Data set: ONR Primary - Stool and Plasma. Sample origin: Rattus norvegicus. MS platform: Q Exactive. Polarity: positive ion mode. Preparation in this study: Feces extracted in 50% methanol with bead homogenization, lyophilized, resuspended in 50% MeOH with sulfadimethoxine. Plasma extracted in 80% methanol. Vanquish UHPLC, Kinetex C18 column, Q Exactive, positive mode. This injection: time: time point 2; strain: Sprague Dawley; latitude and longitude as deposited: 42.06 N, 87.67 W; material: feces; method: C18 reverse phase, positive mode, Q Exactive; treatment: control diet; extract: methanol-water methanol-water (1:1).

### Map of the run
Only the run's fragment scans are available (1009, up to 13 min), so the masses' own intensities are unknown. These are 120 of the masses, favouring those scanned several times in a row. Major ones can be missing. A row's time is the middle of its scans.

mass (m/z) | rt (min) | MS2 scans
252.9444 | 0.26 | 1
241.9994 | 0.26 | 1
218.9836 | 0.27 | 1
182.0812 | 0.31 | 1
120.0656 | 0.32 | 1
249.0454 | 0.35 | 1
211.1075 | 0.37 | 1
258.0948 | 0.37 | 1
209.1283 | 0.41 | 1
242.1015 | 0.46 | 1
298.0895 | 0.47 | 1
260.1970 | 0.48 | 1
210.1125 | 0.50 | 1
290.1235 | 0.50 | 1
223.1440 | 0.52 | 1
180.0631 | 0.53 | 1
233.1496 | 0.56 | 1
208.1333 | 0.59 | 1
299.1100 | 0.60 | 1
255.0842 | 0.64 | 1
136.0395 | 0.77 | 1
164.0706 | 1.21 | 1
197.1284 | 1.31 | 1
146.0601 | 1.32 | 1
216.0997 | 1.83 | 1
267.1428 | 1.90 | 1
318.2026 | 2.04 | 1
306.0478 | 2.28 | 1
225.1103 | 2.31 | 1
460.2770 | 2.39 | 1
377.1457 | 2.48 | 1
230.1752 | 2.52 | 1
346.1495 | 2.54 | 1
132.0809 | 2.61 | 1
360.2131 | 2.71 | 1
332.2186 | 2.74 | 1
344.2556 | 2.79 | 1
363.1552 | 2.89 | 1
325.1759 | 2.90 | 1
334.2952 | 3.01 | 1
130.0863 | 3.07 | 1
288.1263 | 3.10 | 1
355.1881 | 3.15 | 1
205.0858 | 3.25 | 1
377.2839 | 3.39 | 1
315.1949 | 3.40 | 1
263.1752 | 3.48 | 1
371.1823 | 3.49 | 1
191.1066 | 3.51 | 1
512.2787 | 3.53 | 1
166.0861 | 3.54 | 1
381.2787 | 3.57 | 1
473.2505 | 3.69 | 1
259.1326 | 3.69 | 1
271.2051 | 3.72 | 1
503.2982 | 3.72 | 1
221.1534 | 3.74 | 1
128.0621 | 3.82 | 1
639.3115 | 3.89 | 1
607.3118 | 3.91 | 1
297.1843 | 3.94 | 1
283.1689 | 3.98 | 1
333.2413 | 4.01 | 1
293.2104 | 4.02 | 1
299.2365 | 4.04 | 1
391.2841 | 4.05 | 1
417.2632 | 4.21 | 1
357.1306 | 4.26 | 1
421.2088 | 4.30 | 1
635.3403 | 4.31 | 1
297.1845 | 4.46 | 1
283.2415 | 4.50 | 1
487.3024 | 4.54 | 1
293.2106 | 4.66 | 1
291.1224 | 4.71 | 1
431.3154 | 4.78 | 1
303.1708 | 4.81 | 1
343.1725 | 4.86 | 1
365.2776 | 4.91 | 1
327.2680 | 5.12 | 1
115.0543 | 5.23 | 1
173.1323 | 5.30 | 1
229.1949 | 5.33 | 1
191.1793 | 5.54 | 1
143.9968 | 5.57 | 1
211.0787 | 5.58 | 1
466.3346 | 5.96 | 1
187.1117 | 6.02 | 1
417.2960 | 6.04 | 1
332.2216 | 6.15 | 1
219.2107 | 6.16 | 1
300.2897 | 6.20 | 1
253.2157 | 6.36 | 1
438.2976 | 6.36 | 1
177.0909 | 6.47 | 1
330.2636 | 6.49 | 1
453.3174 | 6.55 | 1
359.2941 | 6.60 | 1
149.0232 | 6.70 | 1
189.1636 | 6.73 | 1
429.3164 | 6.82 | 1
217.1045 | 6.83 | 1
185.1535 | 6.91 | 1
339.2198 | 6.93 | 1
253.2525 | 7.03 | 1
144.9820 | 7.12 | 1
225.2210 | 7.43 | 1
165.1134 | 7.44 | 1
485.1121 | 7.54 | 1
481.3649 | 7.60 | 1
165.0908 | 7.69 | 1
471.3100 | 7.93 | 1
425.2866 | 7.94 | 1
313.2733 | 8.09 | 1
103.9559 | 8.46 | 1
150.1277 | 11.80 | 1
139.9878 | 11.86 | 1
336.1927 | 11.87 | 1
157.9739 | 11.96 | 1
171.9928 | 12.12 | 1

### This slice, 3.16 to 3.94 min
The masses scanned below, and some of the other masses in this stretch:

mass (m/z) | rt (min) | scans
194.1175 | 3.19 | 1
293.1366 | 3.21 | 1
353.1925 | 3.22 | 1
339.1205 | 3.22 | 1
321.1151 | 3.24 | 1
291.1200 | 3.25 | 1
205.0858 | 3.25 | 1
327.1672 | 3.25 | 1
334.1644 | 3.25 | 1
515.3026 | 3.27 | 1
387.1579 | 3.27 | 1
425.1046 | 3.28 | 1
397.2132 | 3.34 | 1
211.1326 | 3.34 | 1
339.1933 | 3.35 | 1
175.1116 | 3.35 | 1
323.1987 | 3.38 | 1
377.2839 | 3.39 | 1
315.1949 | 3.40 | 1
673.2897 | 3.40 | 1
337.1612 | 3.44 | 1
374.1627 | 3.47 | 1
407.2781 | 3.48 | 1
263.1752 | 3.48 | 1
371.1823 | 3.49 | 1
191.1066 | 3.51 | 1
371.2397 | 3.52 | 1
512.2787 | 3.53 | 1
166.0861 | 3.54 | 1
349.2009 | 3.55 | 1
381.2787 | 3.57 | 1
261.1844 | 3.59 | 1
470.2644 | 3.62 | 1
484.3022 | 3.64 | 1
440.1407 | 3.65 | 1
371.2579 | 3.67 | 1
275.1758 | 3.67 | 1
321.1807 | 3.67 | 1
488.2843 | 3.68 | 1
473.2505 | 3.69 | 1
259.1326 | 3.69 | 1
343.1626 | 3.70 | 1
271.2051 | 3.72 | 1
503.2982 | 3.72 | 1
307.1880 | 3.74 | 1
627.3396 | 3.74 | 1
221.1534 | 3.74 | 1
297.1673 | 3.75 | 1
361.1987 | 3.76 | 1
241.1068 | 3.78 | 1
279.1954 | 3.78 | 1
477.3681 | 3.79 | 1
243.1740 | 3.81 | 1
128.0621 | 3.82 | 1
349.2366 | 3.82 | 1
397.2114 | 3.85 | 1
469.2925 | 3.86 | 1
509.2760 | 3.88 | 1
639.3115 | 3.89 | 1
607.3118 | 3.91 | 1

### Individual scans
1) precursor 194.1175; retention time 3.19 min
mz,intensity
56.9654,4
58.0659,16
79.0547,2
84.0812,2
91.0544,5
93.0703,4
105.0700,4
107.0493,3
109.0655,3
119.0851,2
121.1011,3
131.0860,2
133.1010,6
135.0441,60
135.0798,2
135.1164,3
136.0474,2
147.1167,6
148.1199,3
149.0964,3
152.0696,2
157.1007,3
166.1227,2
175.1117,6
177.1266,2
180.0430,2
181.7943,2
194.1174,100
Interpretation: Losses from the precursor: C3H9N to 135.0441. C11H16NO2+; most likely C11H15NO2 as [M+H]+. No structure assigned. A better scan would help confirm this. (p = 0.77)

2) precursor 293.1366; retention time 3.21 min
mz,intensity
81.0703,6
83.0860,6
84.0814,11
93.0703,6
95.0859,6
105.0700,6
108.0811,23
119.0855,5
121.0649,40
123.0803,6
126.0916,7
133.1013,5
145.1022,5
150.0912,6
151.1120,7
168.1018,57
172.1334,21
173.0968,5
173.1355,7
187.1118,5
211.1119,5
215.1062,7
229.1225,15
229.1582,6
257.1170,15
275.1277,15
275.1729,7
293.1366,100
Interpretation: Losses from the precursor: H2O to 275.1277, 2 H2O to 257.1170. Small ions: 172.1334 C9H18NO2+, 151.1120 C10H15O+, 121.0649 C8H9O+, 108.0811 C7H10N+, 84.0814 C5H10N+. Commonly read as 84.0814 (lysine or pipecolate immonium), though other structures fit. No formula scored well. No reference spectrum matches.

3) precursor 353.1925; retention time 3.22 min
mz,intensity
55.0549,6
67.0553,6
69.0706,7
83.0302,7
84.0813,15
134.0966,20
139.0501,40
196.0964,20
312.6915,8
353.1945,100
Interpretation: Small ions: 139.0501 C6H7N2O2+, 134.0966 C9H12N+, 84.0813 C5H10N+, 55.0549 C4H7+. Commonly read as 84.0813 (lysine or pipecolate immonium), though other structures fit. Tentative formulas, best first: C15H25N6O4+, score 0.22. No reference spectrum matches.

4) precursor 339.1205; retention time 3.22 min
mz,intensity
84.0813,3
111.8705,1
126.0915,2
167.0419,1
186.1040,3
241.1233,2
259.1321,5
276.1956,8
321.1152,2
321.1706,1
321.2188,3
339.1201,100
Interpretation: Small ions: 126.0915 C7H12NO+, 84.0813 C5H10N+. Commonly read as 84.0813 (lysine or pipecolate immonium), though other structures fit. No formula scored well. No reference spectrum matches.

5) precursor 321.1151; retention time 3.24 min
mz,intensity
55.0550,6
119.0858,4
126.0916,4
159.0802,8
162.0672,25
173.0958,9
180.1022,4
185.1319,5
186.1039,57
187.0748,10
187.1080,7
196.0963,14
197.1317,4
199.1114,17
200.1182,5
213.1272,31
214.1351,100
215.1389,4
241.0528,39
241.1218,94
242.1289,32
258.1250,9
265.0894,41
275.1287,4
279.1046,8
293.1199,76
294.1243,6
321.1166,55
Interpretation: Losses from the precursor: CO to 293.1199. Tentative formulas, best first: C17H21O4S+, score 0.61. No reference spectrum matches.

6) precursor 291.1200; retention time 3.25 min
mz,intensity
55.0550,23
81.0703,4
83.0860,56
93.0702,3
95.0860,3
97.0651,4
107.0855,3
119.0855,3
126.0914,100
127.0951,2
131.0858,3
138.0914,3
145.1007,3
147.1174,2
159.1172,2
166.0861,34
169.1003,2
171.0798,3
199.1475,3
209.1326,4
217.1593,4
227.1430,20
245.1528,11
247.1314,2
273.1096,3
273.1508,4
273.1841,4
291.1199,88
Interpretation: Ion formula probably C14H20NaO5+. A better scan would help confirm this.

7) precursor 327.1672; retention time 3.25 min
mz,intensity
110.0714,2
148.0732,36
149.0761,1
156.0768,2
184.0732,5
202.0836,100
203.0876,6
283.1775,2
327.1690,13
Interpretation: Ion formula probably C17H24N2NaO3+. (p = 0.69)

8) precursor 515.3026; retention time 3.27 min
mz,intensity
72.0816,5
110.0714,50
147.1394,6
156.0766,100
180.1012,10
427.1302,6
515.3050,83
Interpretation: Small ions: 156.0766 C6H10N3O2+, 110.0714 C5H8N3+. Commonly read as 110.0714 (histidine immonium), though other structures fit. No formula scored well. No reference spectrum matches.

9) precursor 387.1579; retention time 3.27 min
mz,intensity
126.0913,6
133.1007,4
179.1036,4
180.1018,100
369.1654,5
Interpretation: Ion formula probably C17H27N2O6S+. (p = 0.81).
Ranked candidates for C17H26N2O6S [M+H]+:
- Cc1ccc(S(=O)(=O)NCC2OC(CO)C(O)C2N2CCOCC2)cc1 (24%)
- something else (76%)

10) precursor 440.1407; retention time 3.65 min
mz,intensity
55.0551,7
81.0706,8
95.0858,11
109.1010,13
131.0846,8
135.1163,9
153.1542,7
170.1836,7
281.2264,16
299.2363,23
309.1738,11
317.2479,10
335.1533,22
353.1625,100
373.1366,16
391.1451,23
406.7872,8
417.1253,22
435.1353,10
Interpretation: Small ions: 109.1010 C8H13+, 95.0858 C7H11+. No formula scored well. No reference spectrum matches.

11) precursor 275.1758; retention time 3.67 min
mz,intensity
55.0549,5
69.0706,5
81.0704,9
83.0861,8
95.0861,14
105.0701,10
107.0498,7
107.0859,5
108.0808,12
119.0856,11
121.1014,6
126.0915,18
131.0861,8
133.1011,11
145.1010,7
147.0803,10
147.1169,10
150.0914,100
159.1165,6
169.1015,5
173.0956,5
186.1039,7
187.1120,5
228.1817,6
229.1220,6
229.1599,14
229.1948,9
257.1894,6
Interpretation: Ion formula probably C19H24Na+. Another ion of the same compound would help confirm this. Some main peaks are unassigned, so the spectrum may be mixed.

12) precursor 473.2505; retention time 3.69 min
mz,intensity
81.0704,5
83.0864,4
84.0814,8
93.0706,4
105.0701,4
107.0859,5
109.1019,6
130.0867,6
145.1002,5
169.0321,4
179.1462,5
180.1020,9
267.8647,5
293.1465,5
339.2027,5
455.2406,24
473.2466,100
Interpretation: Losses from the precursor: H2O to 455.2406. Small ions: 130.0867 C6H12NO2+, 107.0859 C8H11+, 105.0701 C8H9+, 84.0814 C5H10N+, 81.0704 C6H9+. Commonly read as 84.0814 (lysine or pipecolate immonium), though other structures fit. No formula scored well. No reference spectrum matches.

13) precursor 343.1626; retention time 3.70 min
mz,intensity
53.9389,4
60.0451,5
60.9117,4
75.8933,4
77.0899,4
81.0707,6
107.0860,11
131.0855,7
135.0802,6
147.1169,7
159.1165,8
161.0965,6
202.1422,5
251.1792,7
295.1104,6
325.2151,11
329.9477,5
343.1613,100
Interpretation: C17H24N2NaO4+; most likely C17H24N2O4 as [M+Na]+. No structure assigned. Another ion of the same compound would help confirm this. (p = 0.86)

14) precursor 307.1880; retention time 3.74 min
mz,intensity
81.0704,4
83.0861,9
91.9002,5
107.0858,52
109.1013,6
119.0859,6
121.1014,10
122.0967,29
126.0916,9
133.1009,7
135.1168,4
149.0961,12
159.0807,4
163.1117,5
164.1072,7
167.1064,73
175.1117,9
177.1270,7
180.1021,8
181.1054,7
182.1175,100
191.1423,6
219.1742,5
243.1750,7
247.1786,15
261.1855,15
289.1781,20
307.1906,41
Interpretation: Losses from the precursor: H2O to 289.1781. Ion formula probably C18H27O4+.

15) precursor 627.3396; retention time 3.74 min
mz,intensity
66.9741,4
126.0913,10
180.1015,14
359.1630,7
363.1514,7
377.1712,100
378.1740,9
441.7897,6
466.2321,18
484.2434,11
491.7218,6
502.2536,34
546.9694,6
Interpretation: Ion formula probably C33H47N4O8+. (p = 0.63)

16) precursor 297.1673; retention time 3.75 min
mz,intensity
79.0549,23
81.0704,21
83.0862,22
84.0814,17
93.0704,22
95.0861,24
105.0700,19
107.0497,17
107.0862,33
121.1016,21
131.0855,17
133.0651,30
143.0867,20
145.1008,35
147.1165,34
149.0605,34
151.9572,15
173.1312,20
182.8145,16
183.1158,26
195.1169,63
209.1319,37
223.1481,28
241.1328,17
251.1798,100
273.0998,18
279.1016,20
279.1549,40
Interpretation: Small ions: 147.1165 C11H15+, 145.1008 C11H13+, 107.0862 C8H11+, 95.0861 C7H11+, 93.0704 C7H9+. No formula scored well. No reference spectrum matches.

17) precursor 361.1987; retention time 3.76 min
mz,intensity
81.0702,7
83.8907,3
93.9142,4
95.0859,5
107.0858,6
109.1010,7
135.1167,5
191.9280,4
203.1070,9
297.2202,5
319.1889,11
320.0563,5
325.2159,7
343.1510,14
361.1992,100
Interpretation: Losses from the precursor: C2H2O to 319.1889. Ion formula probably C19H30NaO5+. Another ion of the same compound would help confirm this. (p = 0.57)

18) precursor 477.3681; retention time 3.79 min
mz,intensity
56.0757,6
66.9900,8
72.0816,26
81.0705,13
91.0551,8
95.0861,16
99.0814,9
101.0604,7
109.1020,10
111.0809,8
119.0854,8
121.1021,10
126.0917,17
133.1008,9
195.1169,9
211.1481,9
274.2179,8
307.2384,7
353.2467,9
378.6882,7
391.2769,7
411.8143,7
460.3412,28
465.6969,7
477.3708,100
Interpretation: Ion formula probably C28H49N2O4+. (p = 0.75)

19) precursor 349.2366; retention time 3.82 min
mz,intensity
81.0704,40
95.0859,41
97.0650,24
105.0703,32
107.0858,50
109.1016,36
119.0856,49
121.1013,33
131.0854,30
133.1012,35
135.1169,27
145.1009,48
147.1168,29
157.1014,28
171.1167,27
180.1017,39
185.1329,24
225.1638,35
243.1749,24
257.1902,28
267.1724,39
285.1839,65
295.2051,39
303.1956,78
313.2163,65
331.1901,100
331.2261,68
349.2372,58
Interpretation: Losses from the precursor: H2O to 331.2261, 2 H2O to 313.2163, C2H6O to 303.1956, 3 H2O to 295.2051. Ion formula C21H33O4+; adduct and structure open. (p = 1.00)

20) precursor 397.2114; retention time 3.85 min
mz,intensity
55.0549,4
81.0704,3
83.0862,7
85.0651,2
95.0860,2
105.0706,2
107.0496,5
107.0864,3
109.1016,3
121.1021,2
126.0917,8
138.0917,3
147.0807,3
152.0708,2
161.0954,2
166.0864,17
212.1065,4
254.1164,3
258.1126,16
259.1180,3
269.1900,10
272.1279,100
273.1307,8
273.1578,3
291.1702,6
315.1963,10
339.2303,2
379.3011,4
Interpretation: Small ions: 126.0917 C7H12NO+, 107.0496 C7H7O+, 83.0862 C6H11+. Tentative formulas, best first: C23H29N2O4+, score 0.57. If right, neutral C23H28N2O4, [M+H]+. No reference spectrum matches.

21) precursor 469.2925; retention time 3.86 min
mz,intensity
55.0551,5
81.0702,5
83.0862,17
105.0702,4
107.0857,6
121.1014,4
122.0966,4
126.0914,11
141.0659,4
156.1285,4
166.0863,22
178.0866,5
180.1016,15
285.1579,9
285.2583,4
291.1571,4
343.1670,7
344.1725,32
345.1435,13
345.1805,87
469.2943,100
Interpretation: Ion formula C27H42NaO5+; adduct and structure open. Another ion of the same compound would help confirm this. Some main peaks are unassigned, so the spectrum may be mixed.

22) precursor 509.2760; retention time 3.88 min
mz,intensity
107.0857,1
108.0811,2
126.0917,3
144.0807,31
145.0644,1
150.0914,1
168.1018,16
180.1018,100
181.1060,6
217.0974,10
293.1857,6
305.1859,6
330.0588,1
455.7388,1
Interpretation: Small ions: 144.0807 C10H10N+. Tentative formulas, best first: C28H37N4O5+, score 0.11. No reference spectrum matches.

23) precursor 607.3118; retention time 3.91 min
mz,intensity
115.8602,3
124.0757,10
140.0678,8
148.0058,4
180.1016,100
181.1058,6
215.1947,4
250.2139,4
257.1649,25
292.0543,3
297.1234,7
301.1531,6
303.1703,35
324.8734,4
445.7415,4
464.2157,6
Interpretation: C33H43N4O7+; most likely C33H42N4O7 as [M+H]+. No structure assigned. (p = 0.70)

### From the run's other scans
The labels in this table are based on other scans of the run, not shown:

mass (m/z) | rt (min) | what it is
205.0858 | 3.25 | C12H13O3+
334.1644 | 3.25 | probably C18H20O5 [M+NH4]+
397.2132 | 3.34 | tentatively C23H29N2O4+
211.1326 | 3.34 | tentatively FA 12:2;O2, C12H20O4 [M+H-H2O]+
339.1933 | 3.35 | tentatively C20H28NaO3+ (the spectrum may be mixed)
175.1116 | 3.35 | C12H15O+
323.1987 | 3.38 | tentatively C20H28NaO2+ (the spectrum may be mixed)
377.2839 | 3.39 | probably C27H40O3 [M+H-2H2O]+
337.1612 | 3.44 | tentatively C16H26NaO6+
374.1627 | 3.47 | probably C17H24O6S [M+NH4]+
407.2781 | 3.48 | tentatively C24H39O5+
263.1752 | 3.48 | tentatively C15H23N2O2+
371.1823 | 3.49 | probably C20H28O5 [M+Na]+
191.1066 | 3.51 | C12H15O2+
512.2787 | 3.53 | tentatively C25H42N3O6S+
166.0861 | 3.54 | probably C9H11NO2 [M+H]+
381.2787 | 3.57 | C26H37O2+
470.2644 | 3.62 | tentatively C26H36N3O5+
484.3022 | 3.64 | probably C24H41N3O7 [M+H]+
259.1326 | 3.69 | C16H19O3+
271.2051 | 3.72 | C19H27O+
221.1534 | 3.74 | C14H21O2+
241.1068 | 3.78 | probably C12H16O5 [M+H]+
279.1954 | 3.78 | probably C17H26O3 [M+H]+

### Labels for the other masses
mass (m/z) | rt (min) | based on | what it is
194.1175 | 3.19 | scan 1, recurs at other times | probably C11H15NO2 [M+H]+ (perhaps background, or a peak's tail)
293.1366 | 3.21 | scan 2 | unknown
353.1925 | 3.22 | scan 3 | unknown
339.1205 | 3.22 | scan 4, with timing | probably [M+Na]+ of the molecule that gives 334.1644 (C18H20O5)
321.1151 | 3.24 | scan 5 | unknown
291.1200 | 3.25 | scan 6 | tentatively C14H20NaO5+
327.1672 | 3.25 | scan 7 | tentatively C17H24N2NaO3+
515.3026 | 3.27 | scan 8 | unknown
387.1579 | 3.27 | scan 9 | tentatively C17H27N2O6S+
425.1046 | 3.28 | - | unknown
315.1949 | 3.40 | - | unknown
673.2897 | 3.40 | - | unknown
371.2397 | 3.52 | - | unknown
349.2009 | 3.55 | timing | probably [M+H]+ of the molecule that gives 371.1823 (C20H28O5)
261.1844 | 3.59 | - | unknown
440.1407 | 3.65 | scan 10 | unknown
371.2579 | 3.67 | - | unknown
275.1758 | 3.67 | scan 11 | tentatively C19H24Na+ (the spectrum may be mixed)
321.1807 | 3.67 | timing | probably [M+H]+ of the molecule that gives 343.1626 (C17H24N2O4)
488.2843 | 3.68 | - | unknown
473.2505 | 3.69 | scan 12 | unknown
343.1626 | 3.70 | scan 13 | probably C17H24N2O4 [M+Na]+
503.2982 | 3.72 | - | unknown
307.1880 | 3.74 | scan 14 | tentatively C18H27O4+
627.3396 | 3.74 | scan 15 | tentatively C33H47N4O8+
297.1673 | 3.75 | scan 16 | unknown
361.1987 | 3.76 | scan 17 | tentatively C19H30NaO5+
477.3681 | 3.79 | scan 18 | tentatively C28H49N2O4+
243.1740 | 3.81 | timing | probably [M+H-2H2O]+ of the molecule that gives 279.1954 (C17H26O3)
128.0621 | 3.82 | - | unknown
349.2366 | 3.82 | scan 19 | C21H33O4+
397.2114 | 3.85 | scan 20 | unknown
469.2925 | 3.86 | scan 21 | probably C27H42NaO5+ (the spectrum may be mixed)
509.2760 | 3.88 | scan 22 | unknown
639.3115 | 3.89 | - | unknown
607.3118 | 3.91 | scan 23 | probably C33H42N4O7 [M+H]+

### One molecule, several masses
- At 3.25 min, 2 masses probably come from one molecule, C18H20O5: 334.1644 [M+NH4]+ and 339.1205 [M+Na]+.
- At 3.49 min, 2 masses probably come from one molecule, C20H28O5: 371.1823 [M+Na]+ and 349.2009 [M+H]+.
- At 3.70 min, 2 masses probably come from one molecule, C17H24N2O4: 343.1626 [M+Na]+ and 321.1807 [M+H]+.
- At 3.78 min, 2 masses probably come from one molecule, C17H26O3: 279.1954 [M+H]+ and 243.1740 [M+H-2H2O]+.